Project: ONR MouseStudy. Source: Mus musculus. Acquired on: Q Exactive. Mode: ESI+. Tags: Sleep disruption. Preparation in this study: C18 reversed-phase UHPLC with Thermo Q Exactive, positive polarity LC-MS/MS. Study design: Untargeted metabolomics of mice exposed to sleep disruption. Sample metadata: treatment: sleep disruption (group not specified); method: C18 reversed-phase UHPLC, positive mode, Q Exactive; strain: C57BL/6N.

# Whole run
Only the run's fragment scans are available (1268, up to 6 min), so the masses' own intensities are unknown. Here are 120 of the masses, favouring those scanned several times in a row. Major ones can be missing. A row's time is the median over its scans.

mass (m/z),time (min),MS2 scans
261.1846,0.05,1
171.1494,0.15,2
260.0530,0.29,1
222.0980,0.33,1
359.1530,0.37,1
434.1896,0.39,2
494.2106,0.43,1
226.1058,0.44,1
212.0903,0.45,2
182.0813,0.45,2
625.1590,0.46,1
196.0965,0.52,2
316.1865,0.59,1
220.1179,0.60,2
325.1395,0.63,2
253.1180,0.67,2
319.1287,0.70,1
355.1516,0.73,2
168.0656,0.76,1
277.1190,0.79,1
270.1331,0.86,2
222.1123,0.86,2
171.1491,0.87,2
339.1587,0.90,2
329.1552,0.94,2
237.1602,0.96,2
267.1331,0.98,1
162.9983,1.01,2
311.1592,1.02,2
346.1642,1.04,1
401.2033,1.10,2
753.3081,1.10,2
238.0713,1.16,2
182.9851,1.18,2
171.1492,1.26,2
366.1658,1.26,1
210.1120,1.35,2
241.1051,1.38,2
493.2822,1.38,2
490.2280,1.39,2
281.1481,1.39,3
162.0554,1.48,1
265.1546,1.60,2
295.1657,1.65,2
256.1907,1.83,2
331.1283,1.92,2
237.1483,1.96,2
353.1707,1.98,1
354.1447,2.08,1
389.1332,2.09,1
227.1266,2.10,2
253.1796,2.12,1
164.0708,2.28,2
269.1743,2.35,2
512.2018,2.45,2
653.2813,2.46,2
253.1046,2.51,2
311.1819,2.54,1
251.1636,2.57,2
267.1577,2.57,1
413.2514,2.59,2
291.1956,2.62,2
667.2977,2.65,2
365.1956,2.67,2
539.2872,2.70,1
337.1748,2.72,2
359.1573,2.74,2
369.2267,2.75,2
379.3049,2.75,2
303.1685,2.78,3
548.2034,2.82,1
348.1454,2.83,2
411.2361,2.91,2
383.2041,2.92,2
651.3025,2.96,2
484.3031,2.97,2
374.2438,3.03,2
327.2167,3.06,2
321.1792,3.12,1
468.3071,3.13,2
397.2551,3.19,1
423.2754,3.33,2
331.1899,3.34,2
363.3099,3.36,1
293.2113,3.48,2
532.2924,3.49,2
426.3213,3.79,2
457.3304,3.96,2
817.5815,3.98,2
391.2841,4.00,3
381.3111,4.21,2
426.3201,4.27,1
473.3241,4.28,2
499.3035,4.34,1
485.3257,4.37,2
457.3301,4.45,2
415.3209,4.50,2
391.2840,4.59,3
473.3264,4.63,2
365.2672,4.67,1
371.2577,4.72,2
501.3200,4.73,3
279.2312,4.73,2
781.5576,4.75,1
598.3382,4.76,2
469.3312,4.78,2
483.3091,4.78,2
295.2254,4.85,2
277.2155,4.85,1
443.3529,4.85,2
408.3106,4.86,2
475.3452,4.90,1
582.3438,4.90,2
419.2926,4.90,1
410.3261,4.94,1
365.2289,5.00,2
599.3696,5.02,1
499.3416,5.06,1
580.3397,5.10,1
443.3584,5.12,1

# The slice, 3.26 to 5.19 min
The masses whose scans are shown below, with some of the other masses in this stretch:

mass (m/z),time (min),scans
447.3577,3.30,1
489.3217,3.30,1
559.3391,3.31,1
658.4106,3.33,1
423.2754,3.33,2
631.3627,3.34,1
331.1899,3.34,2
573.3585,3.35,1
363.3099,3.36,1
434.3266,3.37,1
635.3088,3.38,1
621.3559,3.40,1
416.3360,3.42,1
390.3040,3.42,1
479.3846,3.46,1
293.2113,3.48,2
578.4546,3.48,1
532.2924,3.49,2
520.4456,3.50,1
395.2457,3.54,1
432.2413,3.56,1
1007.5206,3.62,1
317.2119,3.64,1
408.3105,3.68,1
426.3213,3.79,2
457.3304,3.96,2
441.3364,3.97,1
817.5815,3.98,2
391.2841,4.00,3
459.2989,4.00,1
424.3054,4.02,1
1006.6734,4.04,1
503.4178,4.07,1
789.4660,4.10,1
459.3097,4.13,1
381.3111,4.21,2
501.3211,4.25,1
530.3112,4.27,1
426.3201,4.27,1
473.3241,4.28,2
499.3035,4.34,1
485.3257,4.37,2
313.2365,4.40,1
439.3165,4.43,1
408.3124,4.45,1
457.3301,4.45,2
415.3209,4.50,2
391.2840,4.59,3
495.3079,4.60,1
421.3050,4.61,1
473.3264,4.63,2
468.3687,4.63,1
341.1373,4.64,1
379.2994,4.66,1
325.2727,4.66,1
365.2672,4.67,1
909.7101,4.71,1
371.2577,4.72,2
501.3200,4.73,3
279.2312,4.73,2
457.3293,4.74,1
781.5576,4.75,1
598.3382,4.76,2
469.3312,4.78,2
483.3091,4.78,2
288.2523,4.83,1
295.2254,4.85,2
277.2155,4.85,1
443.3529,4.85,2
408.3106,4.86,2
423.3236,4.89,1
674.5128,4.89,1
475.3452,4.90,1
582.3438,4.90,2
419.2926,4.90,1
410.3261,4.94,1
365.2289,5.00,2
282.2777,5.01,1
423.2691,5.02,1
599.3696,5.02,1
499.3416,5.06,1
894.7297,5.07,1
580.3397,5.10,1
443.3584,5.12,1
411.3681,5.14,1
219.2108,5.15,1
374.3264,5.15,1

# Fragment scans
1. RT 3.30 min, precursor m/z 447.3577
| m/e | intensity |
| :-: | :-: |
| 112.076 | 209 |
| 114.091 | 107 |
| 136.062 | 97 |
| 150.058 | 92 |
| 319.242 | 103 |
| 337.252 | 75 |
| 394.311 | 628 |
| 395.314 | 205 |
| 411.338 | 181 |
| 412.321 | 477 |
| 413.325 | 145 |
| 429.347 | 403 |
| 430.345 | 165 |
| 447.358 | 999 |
Ion formula C27H47N2O3+; adduct and structure open. Estimated probability 1.00. Likely class: Steroids and steroid derivatives.
Peak assignments:
  112.076 C6H10NO+
  114.091 C6H12NO+
  319.242 C24H31+
  337.252 C24H33O+
  394.311 C27H40NO+ (loss of 2 H2O + NH3)
  411.338 C27H43N2O+ (loss of 2 H2O)
  412.321 C27H42NO2+ (loss of H2O + NH3)
  429.347 C27H45N2O2+ (loss of H2O)
  447.358 C27H47N2O3+ (precursor)

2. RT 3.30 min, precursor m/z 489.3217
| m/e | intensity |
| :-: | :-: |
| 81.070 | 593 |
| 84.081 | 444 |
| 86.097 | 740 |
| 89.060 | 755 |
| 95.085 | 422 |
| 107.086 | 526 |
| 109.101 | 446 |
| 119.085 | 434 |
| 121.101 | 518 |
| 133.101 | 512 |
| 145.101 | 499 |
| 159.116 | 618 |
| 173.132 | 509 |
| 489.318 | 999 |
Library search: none. Formula: undetermined. Fragments with one fitting formula: 173.132 C13H17+, 159.116 C12H15+, 145.101 C11H13+, 133.101 C10H13+, 121.101 C9H13+, 119.085 C9H11+, 109.101 C8H13+, 107.086 C8H11+, 95.085 C7H11+, 89.060 C4H9O2+, 86.097 C5H12N+, 84.081 C5H10N+, 81.070 C6H9+. Possible markers: 89.060 (polyethylene glycol unit), 86.097 (leucine or isoleucine immonium), 84.081 (lysine or pipecolate immonium).

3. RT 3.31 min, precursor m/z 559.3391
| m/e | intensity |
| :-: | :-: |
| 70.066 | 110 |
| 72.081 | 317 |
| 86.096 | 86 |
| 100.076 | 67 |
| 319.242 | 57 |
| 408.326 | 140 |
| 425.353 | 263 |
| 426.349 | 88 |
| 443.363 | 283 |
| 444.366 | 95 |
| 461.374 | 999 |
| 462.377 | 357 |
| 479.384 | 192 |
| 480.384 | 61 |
Ion C28H51N2O7S+, likely [M+H]+ of C28H50N2O7S; structure open. Estimated probability 0.83. Likely class: Steroids and steroid derivatives. This scan alone may not settle the call.
Chance of each structure for C28H50N2O7S [M+H]+:
  0.14 CC(CCC(=O)NCCCCN)C1CCC2C3C(O)CC4CC(OS(=O)(=O)O)CCC4(C)C3CC(O)C12C (in silico)
  0.03 CC(CCC(=O)NCCCCN)C1CCC2C3C(O)CC4CC(O)CCC4(C)C3CC(OS(=O)(=O)O)C12C (in silico)
  0.83 none of these
Peak assignments:
  70.066 C4H8N+
  72.081 C4H10N+
  86.096 C5H12N+
  100.076 C5H10NO+
  319.242 C16H35N2O2S+
  461.374 C28H49N2O3+ (loss of H2O4S)
  479.384 C28H51N2O4+ (loss of SO3)

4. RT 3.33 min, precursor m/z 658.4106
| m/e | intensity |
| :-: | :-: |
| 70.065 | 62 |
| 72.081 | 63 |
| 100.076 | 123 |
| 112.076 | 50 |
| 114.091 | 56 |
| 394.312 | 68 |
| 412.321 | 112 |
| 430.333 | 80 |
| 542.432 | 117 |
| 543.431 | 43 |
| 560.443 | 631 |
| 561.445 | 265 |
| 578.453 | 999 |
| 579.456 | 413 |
Tentative composition C33H60N3O8S+. Estimated probability 0.61.
Chance of each structure for C33H59N3O8S [M+H]+:
  0.08 CC(=O)NCCCCNCCCNC(=O)CCC(C)C1CCC2C3C(O)CC4CC(OS(=O)(=O)O)CCC4(C)C3CC(O)C12C (in silico)
  0.04 CC(=O)NCCCNCCCCNC(=O)CCC(C)C1CCC2C3C(O)CC4CC(OS(=O)(=O)O)CCC4(C)C3CC(O)C12C (in silico)
  0.03 CC(=O)NCCCCNCCCNC(=O)CCC(C)C1CCC2C3C(OS(=O)(=O)O)CC4CC(O)CCC4(C)C3CC(O)C12C (in silico)
  0.85 none of these
Peak assignments:
  70.065 C4H8N+
  72.081 C4H10N+
  100.076 C5H10NO+
  112.076 C6H10NO+
  114.091 C6H12NO+
  412.321 C27H42NO2+
  560.443 C33H58N3O4+ (loss of H2O4S)
  578.453 C33H60N3O5+ (loss of SO3)

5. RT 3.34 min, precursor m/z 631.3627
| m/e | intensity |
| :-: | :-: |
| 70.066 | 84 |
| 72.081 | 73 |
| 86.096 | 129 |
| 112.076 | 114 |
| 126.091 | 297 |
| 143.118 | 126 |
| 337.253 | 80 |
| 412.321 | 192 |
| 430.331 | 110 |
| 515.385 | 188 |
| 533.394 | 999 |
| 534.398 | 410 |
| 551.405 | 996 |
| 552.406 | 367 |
Tentative composition C31H55N2O9S+. Estimated probability 0.56.
Peak assignments:
  70.066 C4H8N+
  72.081 C4H10N+
  86.096 C5H12N+
  112.076 C6H10NO+
  126.091 C7H12NO+
  143.118 C7H15N2O+
  412.321 C27H42NO2+
  430.331 C27H44NO3+
  533.394 C31H53N2O5+ (loss of H2O4S)
  551.405 C31H55N2O6+ (loss of SO3)

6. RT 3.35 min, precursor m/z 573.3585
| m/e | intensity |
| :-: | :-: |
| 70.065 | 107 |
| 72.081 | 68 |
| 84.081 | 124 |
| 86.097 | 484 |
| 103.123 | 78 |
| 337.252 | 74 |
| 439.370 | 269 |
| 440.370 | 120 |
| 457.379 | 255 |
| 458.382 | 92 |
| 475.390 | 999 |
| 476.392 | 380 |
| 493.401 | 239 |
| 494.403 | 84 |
Ion C29H53N2O7S+, likely [M+H]+ of C29H52N2O7S; structure open. Estimated probability 0.88.
Chance of each structure for C29H52N2O7S [M+H]+:
  0.09 CC(CCC(=O)NCCCCCN)C1CCC2C3C(O)CC4CC(OS(=O)(=O)O)CCC4(C)C3CC(O)C12C (in silico)
  0.03 CC(CCC(=O)NCCCCCN)C1CCC2C3C(OS(=O)(=O)O)CC4CC(O)CCC4(C)C3CC(O)C12C (in silico)
  0.03 CC(CCC(=O)NCCCCCN)C1CCC2C3C(O)CC4CC(O)CCC4(C)C3CC(OS(=O)(=O)O)C12C (in silico)
  0.85 none of these
Peak assignments:
  70.065 C4H8N+
  72.081 C4H10N+
  84.081 C5H10N+
  86.097 C5H12N+
  103.123 C5H15N2+
  337.252 C16H37N2O3S+
  439.370 C26H51N2OS+
  475.390 C29H51N2O3+ (loss of H2O4S)
  493.401 C29H53N2O4+ (loss of SO3)

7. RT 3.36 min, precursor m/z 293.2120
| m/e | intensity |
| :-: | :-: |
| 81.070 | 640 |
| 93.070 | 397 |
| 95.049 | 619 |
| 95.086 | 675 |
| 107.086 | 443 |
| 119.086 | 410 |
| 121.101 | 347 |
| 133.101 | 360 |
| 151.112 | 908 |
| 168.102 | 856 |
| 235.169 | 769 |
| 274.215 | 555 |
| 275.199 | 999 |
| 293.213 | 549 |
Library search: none. Formula: undetermined. Fragments with one fitting formula: 133.101 C10H13+, 121.101 C9H13+, 119.086 C9H11+, 107.086 C8H11+, 95.086 C7H11+, 95.049 C6H7O+, 93.070 C7H9+, 81.070 C6H9+.

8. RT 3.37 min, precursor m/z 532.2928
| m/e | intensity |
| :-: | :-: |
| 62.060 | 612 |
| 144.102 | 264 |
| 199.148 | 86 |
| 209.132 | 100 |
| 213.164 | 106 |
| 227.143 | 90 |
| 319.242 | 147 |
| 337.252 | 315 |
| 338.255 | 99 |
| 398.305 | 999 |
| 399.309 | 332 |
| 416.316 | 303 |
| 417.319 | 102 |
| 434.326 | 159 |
Ion formula C26H46NO8S+; adduct and structure open. Estimated probability 1.00. Likely class: Steroids and steroid derivatives.
Peak assignments:
  62.060 C2H8NO+
  144.102 C7H14NO2+
  199.148 C15H19+
  209.132 C16H17+
  213.164 C16H21+
  227.143 C16H19O+
  319.242 C24H31+
  337.252 C24H33O+
  434.326 C26H44NO4+ (loss of H2O4S)

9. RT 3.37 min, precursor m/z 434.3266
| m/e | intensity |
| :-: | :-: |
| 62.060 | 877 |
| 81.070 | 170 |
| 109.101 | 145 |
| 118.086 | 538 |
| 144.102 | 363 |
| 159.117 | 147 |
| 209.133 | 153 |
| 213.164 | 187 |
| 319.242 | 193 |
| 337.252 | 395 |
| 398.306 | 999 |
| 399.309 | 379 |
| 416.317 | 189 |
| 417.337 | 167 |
Ion formula C26H44NO4+; adduct and structure open. Estimated probability 1.00. Likely class: Steroids and steroid derivatives.
Peak assignments:
  62.060 C2H8NO+
  81.070 C6H9+
  109.101 C8H13+
  118.086 C5H12NO2+
  144.102 C7H14NO2+
  159.117 C12H15+
  209.133 C16H17+
  213.164 C16H21+
  319.242 C24H31+
  337.252 C24H33O+
  398.306 C26H40NO2+ (loss of 2 H2O)
  416.317 C26H42NO3+ (loss of H2O)

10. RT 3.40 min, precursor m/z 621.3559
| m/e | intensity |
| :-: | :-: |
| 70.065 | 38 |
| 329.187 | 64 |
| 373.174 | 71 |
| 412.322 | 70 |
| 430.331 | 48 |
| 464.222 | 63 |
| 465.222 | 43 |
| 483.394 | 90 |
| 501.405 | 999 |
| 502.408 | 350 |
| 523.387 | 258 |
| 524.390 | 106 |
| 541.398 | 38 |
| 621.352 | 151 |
Tentative composition C31H54N2NaO7S+. Estimated probability 0.65.
Peak assignments:
  373.174 C18H26N2NaO5+
  483.394 C29H52N2NaO2+
  501.405 C29H54N2NaO3+
  523.387 C31H52N2NaO3+ (loss of H2O4S)
  621.352 C31H54N2NaO7S+ (precursor)

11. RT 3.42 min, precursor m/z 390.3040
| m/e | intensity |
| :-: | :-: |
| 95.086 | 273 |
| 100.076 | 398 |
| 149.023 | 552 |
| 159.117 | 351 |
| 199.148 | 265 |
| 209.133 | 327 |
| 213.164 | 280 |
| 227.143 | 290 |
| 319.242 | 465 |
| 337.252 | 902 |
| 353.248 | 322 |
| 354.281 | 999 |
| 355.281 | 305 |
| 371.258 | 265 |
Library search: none. Formula: undetermined. Fragments with one fitting formula: 159.117 C12H15+, 95.086 C7H11+.

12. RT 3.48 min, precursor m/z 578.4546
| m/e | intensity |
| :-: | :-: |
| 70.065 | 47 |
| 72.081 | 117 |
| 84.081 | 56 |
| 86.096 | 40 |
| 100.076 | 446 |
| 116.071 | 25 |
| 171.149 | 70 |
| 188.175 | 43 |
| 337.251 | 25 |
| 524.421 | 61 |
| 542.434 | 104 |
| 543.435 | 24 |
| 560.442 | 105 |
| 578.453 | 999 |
Ion C33H60N3O5+, likely [M+H]+ of C33H59N3O5; structure open. Estimated probability 0.96. Likely class: Steroids and steroid derivatives.
Chance of each structure for C33H59N3O5 [M+H]+:
  0.12 CC(=O)NCCCCNCCCNC(=O)CCC(C)C1CCC2C3C(O)C(O)C4CC(O)CCC4(C)C3CCC12C
  0.09 N-acetyl-spermidine-CA, CC(=O)NCCCCNCCCNC(=O)CCC(C)C1CCC2C3C(O)CC4CC(O)CCC4(C)C3CC(O)C12C
  0.03 CC(=O)NCCCNCCCCNC(=O)CCC(C)C1CCC2C3C(O)CC4CC(O)CCC4(C)C3CC(O)C12C (in silico)
  0.76 none of these
Peak assignments:
  70.065 C4H8N+
  72.081 C4H10N+
  84.081 C5H10N+
  86.096 C5H12N+
  100.076 C5H10NO+
  116.071 C5H10NO2+
  171.149 C9H19N2O+
  188.175 C9H22N3O+
  524.421 C33H54N3O2+ (loss of 3 H2O)
  542.434 C33H56N3O3+ (loss of 2 H2O)
  560.442 C33H58N3O4+ (loss of H2O)
  578.453 C33H60N3O5+ (precursor)

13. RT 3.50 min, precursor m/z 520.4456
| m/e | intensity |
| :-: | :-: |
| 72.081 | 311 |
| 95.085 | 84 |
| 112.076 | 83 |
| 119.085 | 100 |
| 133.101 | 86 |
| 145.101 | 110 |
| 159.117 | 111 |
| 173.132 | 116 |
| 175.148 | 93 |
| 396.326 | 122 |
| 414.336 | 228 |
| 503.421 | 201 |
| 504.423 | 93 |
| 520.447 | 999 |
Ion C31H58N3O3+, likely [M+H]+ of C31H57N3O3; structure open. Estimated probability 0.99. Likely class: Steroids and steroid derivatives.
Chance of each structure for C31H57N3O3 [M+H]+:
  0.09 CC(CCC(=O)O)C1CCC2C3C(O)CC4CC(NCCCNCCCCN)CCC4(C)C3CCC12C
  0.06 CC(CCC(=O)NCCCNCCCCN)C1CCC2C3CC(O)C4CC(O)CCC4(C)C3CCC12C (in silico)
  0.85 none of these
Peak assignments:
  72.081 C4H10N+
  95.085 C7H11+
  112.076 C6H10NO+
  119.085 C9H11+
  133.101 C10H13+
  145.101 C11H13+
  159.117 C12H15+
  173.132 C13H17+
  175.148 C13H19+
  503.421 C31H55N2O3+ (loss of NH3)
  520.447 C31H58N3O3+ (precursor)

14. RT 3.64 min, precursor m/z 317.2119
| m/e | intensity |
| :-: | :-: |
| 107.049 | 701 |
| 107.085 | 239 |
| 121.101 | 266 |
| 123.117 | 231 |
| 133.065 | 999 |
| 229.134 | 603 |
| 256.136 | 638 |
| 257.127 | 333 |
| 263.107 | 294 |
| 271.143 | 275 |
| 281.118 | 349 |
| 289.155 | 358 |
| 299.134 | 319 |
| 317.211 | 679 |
Ion formula C20H29O3+; adduct and structure open. Estimated probability 0.99.
Peak assignments:
  107.049 C7H7O+
  107.085 C8H11+
  121.101 C9H13+
  123.117 C9H15+
  133.065 C9H9O+
  317.211 C20H29O3+ (precursor)

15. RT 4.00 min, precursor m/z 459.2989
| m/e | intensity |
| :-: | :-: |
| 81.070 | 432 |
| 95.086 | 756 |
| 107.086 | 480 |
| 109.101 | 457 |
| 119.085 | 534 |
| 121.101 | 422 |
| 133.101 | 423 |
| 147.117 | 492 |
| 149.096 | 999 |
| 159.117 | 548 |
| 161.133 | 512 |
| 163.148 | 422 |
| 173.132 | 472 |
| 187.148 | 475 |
C30H39N2O2+ fits the precursor's mass; [M+H]+ of C30H38N2O2. Structure not assigned.
Peak assignments:
  81.070 C6H9+
  95.086 C7H11+
  107.086 C8H11+
  109.101 C8H13+
  119.085 C9H11+
  121.101 C9H13+
  133.101 C10H13+
  147.117 C11H15+
  149.096 C10H13O+
  159.117 C12H15+
  161.133 C12H17+
  163.148 C12H19+
  173.132 C13H17+
  187.148 C14H19+

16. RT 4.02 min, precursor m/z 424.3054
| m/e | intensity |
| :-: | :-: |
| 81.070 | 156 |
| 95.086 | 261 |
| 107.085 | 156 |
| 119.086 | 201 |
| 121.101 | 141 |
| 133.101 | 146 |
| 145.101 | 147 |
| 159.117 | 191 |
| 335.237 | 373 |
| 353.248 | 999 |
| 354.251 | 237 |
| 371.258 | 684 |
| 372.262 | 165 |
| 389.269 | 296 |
Ion formula C24H42NO5+; adduct and structure open. Estimated probability 1.00.
Peak assignments:
  81.070 C6H9+
  95.086 C7H11+
  107.085 C8H11+
  119.086 C9H11+
  121.101 C9H13+
  133.101 C10H13+
  145.101 C11H13+
  159.117 C12H15+
  335.237 C24H31O+
  353.248 C24H33O2+
  371.258 C24H35O3+ (loss of 2 H2O + NH3)
  389.269 C24H37O4+ (loss of H2O + NH3)

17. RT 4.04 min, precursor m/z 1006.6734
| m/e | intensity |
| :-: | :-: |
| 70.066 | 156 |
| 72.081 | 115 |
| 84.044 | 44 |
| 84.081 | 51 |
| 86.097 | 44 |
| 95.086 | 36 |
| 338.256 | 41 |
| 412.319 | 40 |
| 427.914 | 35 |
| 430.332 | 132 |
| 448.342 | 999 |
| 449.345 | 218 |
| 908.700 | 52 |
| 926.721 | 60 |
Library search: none. Formula: undetermined. Fragments with one fitting formula: 84.081 C5H10N+, 72.081 C4H10N+, 70.066 C4H8N+. Possible markers: 70.066 (proline immonium).

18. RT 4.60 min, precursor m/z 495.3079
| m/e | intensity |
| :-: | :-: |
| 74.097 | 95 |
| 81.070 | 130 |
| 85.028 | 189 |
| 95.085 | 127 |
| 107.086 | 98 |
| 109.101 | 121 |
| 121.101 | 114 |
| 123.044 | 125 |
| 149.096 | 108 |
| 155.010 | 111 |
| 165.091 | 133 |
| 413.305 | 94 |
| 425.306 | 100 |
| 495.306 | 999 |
Ion formula C29H44NaO5+; adduct and structure open. Estimated probability 0.93. Likely class: Prenol lipids. Another ion of the same compound would help confirm this.
Peak assignments:
  81.070 C6H9+
  85.028 C4H5O2+
  95.085 C7H11+
  107.086 C8H11+
  109.101 C8H13+
  121.101 C9H13+
  123.044 C7H7O2+
  149.096 C10H13O+
  165.091 C10H13O2+
  413.305 C27H41O3+ (loss of C2H3NaO2)
  425.306 C28H41O3+ (loss of CH3NaO2)
  495.306 C29H44NaO5+ (precursor)

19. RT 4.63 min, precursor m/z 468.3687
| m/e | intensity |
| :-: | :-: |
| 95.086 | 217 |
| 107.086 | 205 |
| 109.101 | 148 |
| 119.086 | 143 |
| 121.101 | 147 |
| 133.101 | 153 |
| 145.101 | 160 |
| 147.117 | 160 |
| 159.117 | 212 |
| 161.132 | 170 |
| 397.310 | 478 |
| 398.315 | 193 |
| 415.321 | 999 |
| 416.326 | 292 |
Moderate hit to trihydroxycholestanoic acid, CC(CCCC(C)C1CCC2C3C(O)CC4CC(O)CCC4(C)C3CC(O)C12C)C(=O)O; C27H46O5 as [M+NH4]+. The formula is firmer than the structure. Could also be CCC1C(O)C2C(CC(O)C3(C)C(C(C)CC(C)C(=O)O)CCC23)C2(C)CCC(O)CC12. Class: Lipids and lipid-like molecules / Steroids and steroid derivatives.
Peak assignments:
  95.086 C7H11+
  107.086 C8H11+
  109.101 C8H13+
  119.086 C9H11+
  121.101 C9H13+
  133.101 C10H13+
  145.101 C11H13+
  147.117 C11H15+
  159.117 C12H15+
  161.132 C12H17+
  397.310 C27H41O2+
  415.321 C27H43O3+ (loss of 2 H2O + NH3)

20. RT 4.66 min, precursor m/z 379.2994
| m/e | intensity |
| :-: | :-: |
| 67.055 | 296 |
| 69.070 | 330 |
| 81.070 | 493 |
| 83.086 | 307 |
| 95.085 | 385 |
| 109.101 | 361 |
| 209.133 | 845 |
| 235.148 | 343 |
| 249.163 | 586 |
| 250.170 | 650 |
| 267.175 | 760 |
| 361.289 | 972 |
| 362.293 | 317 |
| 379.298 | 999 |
Ion formula C27H39O+; adduct and structure open. Another ion of the same compound would help confirm this. Estimated probability 0.91.
Peak assignments:
  67.055 C5H7+
  69.070 C5H9+
  81.070 C6H9+
  83.086 C6H11+
  95.085 C7H11+
  109.101 C8H13+
  209.133 C16H17+
  235.148 C18H19+
  249.163 C19H21+
  250.170 C19H22+•
  267.175 C19H23O+
  361.289 C27H37+ (loss of H2O)
  379.298 C27H39O+ (precursor)

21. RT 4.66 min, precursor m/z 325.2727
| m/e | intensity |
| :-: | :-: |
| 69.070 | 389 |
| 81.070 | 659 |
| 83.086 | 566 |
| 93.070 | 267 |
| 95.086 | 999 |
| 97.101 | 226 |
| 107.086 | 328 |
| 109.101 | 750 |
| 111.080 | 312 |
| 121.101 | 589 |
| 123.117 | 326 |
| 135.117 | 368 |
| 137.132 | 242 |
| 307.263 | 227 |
Ion formula C20H37O3+; adduct and structure open. Estimated probability 1.00.
Peak assignments:
  69.070 C5H9+
  81.070 C6H9+
  83.086 C6H11+
  93.070 C7H9+
  95.086 C7H11+
  97.101 C7H13+
  107.086 C8H11+
  109.101 C8H13+
  111.080 C7H11O+
  121.101 C9H13+
  123.117 C9H15+
  135.117 C10H15+
  137.132 C10H17+
  307.263 C20H35O2+ (loss of H2O)

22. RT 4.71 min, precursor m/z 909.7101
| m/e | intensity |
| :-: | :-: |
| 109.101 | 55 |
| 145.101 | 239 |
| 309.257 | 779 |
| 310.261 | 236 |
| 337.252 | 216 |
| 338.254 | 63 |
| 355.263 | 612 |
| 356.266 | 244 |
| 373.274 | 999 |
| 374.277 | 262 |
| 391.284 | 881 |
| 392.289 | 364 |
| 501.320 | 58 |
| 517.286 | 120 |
A weak lead: CAR 18:0;O, C25H49NO5, [2M+Na]+. Another ion of the same compound would help confirm this. Estimated probability 0.64.
Peak assignments:
  109.101 C8H13+
  145.101 C11H13+
  309.257 C23H33+
  337.252 C24H33O+
  355.263 C24H35O2+
  373.274 C24H37O3+

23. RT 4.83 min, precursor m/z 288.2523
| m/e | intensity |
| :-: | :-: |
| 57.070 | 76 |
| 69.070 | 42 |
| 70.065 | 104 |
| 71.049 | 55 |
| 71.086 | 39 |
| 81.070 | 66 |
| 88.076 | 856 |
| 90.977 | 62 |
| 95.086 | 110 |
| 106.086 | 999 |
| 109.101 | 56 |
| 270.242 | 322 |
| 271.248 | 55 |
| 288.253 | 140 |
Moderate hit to Lauryl diethanolamide, CCCCCCCCCCCC(=O)N(CCO)CCO; C16H33NO3 as [M+H]+. The formula is firmer than the structure. Chain isomers are possible.
Peak assignments:
  69.070 C5H9+
  70.065 C4H8N+
  71.086 C5H11+
  81.070 C6H9+
  88.076 C4H10NO+
  95.086 C7H11+
  106.086 C4H12NO2+
  109.101 C8H13+
  270.242 C16H32NO2+ (loss of H2O)
  288.253 C16H34NO3+ (precursor)

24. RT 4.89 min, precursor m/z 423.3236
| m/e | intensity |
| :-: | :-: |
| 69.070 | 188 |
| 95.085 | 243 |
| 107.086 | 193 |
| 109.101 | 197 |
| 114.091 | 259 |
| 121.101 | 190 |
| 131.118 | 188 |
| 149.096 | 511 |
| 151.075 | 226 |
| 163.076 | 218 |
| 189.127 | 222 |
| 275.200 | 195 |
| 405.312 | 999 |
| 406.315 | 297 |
Ion formula C24H43N2O4+; adduct and structure open. Estimated probability 0.92.
Peak assignments:
  69.070 C5H9+
  95.085 C7H11+
  107.086 C8H11+
  109.101 C8H13+
  114.091 C6H12NO+
  121.101 C9H13+
  131.118 C6H15N2O+
  149.096 C10H13O+
  151.075 C9H11O2+
  163.076 C10H11O2+
  189.127 C13H17O+
  275.200 C18H27O2+
  405.312 C24H41N2O3+ (loss of H2O)

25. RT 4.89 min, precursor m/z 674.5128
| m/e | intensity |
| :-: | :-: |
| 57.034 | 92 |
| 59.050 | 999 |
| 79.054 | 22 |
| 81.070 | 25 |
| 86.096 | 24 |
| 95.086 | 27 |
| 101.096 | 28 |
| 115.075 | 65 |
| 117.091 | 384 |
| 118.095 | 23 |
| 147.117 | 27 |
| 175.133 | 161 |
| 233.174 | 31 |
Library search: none. Formula candidates: C37H73NO7P+ 0.52; C44H68NO4+ 0.15. Top candidate: [M+H]+ of C37H72NO7P. Under C37H73NO7P+: assigned ions: 175.133 C9H19O3+, 117.091 C6H13O2+, 115.075 C6H11O2+, 59.050 C3H7O+, 57.034 C3H5O+.

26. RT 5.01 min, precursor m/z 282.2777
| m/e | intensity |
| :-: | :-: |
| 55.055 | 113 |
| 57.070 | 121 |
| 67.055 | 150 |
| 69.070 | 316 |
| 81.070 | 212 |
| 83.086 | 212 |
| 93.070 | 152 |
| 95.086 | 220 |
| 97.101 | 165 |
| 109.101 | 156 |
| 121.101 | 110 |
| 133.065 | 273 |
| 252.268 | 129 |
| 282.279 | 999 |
Ion formula C18H36NO+; adduct and structure open. Estimated probability 1.00.
Peak assignments:
  55.055 C4H7+
  57.070 C4H9+
  67.055 C5H7+
  69.070 C5H9+
  81.070 C6H9+
  83.086 C6H11+
  93.070 C7H9+
  95.086 C7H11+
  97.101 C7H13+
  109.101 C8H13+
  121.101 C9H13+
  252.268 C17H34N+ (loss of CH2O)
  282.279 C18H36NO+ (precursor)

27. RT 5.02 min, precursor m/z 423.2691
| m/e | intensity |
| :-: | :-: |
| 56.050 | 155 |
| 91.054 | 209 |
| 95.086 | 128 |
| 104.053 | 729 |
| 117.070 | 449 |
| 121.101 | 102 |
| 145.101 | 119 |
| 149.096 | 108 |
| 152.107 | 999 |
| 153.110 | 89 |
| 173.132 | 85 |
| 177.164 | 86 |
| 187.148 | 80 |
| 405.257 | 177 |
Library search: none. Formula: undetermined. Neutral losses: H2O to 405.257. Fragments with one fitting formula: 173.132 C13H17+, 145.101 C11H13+, 121.101 C9H13+, 117.070 C9H9+, 95.086 C7H11+, 91.054 C7H7+, 56.050 C3H6N+. Possible markers: 91.054 (benzyl or tropylium).

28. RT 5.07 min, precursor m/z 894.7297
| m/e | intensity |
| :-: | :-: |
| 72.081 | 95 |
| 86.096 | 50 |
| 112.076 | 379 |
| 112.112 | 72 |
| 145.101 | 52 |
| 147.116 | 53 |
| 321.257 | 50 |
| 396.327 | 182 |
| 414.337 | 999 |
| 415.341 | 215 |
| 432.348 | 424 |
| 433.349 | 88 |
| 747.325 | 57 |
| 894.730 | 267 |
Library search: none. Formula: undetermined. Fragments with one fitting formula: 145.101 C11H13+, 112.112 C7H14N+, 112.076 C6H10NO+, 86.096 C5H12N+, 72.081 C4H10N+.

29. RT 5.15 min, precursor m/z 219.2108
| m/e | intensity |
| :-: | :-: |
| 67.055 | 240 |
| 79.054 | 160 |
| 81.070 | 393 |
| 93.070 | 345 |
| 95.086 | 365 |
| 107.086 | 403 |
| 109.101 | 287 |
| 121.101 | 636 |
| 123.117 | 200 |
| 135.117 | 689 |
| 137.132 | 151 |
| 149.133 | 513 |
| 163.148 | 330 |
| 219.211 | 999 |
Ion formula C16H27+; adduct and structure open. Estimated probability 1.00.
Peak assignments:
  67.055 C5H7+
  79.054 C6H7+
  81.070 C6H9+
  93.070 C7H9+
  95.086 C7H11+
  107.086 C8H11+
  109.101 C8H13+
  121.101 C9H13+ (loss of C7H14)
  123.117 C9H15+ (loss of C7H12)
  135.117 C10H15+ (loss of C6H12)
  137.132 C10H17+ (loss of C6H10)
  149.133 C11H17+ (loss of C5H10)
  163.148 C12H19+ (loss of C4H8)
  219.211 C16H27+ (precursor)

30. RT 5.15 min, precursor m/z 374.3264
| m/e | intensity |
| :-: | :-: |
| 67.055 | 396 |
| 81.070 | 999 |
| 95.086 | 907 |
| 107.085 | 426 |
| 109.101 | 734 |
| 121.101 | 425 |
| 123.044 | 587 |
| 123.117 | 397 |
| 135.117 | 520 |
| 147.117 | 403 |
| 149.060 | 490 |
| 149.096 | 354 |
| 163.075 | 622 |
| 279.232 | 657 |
Ion formula C21H44NO4+; adduct and structure open. Estimated probability 0.91.
Peak assignments:
  67.055 C5H7+
  81.070 C6H9+
  95.086 C7H11+
  107.085 C8H11+
  109.101 C8H13+
  121.101 C9H13+
  123.044 C7H7O2+
  123.117 C9H15+
  135.117 C10H15+
  147.117 C11H15+
  149.096 C10H13O+
  279.232 C18H31O2+

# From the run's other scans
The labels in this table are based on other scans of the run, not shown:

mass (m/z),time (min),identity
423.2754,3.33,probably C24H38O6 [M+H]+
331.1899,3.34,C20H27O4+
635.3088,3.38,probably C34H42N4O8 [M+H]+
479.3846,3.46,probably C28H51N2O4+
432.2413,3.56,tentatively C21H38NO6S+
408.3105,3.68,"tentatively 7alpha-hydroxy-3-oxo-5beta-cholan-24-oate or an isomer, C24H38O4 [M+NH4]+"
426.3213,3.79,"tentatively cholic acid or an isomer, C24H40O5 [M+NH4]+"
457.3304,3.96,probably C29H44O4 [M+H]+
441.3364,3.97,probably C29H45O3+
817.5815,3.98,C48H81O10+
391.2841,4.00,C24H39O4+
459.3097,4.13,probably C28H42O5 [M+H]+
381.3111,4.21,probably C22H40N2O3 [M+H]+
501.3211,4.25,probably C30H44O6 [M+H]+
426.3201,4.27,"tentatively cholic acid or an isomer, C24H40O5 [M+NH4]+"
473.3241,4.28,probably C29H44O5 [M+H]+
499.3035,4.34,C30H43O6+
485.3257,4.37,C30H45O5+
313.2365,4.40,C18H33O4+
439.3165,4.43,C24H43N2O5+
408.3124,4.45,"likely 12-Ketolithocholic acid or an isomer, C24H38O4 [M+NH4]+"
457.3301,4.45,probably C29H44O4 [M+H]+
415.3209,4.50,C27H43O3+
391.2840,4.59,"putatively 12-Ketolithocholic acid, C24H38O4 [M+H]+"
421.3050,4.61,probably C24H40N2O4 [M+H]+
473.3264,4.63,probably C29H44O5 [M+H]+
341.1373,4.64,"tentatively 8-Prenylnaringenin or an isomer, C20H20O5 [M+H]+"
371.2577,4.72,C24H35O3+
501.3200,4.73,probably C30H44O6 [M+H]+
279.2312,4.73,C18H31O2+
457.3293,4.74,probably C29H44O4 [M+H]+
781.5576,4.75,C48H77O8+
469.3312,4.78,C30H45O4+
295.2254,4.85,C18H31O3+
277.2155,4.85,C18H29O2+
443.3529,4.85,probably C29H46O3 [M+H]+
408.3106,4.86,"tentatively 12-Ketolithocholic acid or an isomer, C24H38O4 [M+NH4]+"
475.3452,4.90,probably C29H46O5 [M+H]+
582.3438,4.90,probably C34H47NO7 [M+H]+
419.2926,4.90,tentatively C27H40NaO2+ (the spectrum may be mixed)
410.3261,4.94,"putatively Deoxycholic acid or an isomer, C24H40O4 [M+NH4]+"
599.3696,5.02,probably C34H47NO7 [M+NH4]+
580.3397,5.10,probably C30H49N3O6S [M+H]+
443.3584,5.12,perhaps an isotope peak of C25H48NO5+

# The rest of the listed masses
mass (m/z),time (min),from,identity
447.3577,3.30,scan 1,C27H47N2O3+
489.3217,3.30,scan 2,unknown
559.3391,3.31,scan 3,probably C28H50N2O7S [M+H]+
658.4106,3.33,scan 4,tentatively C33H60N3O8S+
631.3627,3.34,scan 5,tentatively C31H55N2O9S+
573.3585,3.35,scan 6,probably C29H52N2O7S [M+H]+
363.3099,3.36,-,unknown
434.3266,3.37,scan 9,C26H44NO4+
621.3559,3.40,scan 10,tentatively C31H54N2NaO7S+
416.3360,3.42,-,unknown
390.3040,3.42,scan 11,unknown
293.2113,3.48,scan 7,unknown
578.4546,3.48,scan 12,probably C33H59N3O5 [M+H]+
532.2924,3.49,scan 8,C26H46NO8S+
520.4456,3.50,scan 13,probably C31H57N3O3 [M+H]+
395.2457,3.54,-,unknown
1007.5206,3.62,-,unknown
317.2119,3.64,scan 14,C20H29O3+
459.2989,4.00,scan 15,probably C30H38N2O2 [M+H]+
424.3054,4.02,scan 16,C24H42NO5+
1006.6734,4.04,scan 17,unknown
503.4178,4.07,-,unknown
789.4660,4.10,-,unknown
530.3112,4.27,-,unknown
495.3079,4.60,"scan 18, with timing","probably C29H44NaO5+, though it may just be [M+2Na-H]+ of the molecule that gives 468.3687 (tentatively trihydroxycholestanoic acid or an isomer)"
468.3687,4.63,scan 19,"tentatively trihydroxycholestanoic acid or an isomer, C27H46O5 [M+NH4]+"
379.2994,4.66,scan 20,probably C27H39O+
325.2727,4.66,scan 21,C20H37O3+
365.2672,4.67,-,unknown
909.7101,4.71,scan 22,"tentatively CAR 18:0;O, C25H49NO5 [2M+Na]+"
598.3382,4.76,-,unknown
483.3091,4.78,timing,probably [M+H-H2O]+ of the molecule that gives 501.3200 (C30H44O6)
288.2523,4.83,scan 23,"tentatively Lauryl diethanolamide or an isomer, C16H33NO3 [M+H]+, usually a lab contaminant"
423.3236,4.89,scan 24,C24H43N2O4+
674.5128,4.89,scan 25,unknown
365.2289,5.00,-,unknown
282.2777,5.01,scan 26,C18H36NO+
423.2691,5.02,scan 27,unknown
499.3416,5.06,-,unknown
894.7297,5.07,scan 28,unknown
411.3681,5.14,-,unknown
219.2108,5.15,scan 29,C16H27+
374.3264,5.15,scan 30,C21H44NO4+

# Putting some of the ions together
- At 4.73 min, 2 masses probably come from one molecule, C30H44O6: 501.3200 [M+H]+ and 483.3091 [M+H-H2O]+.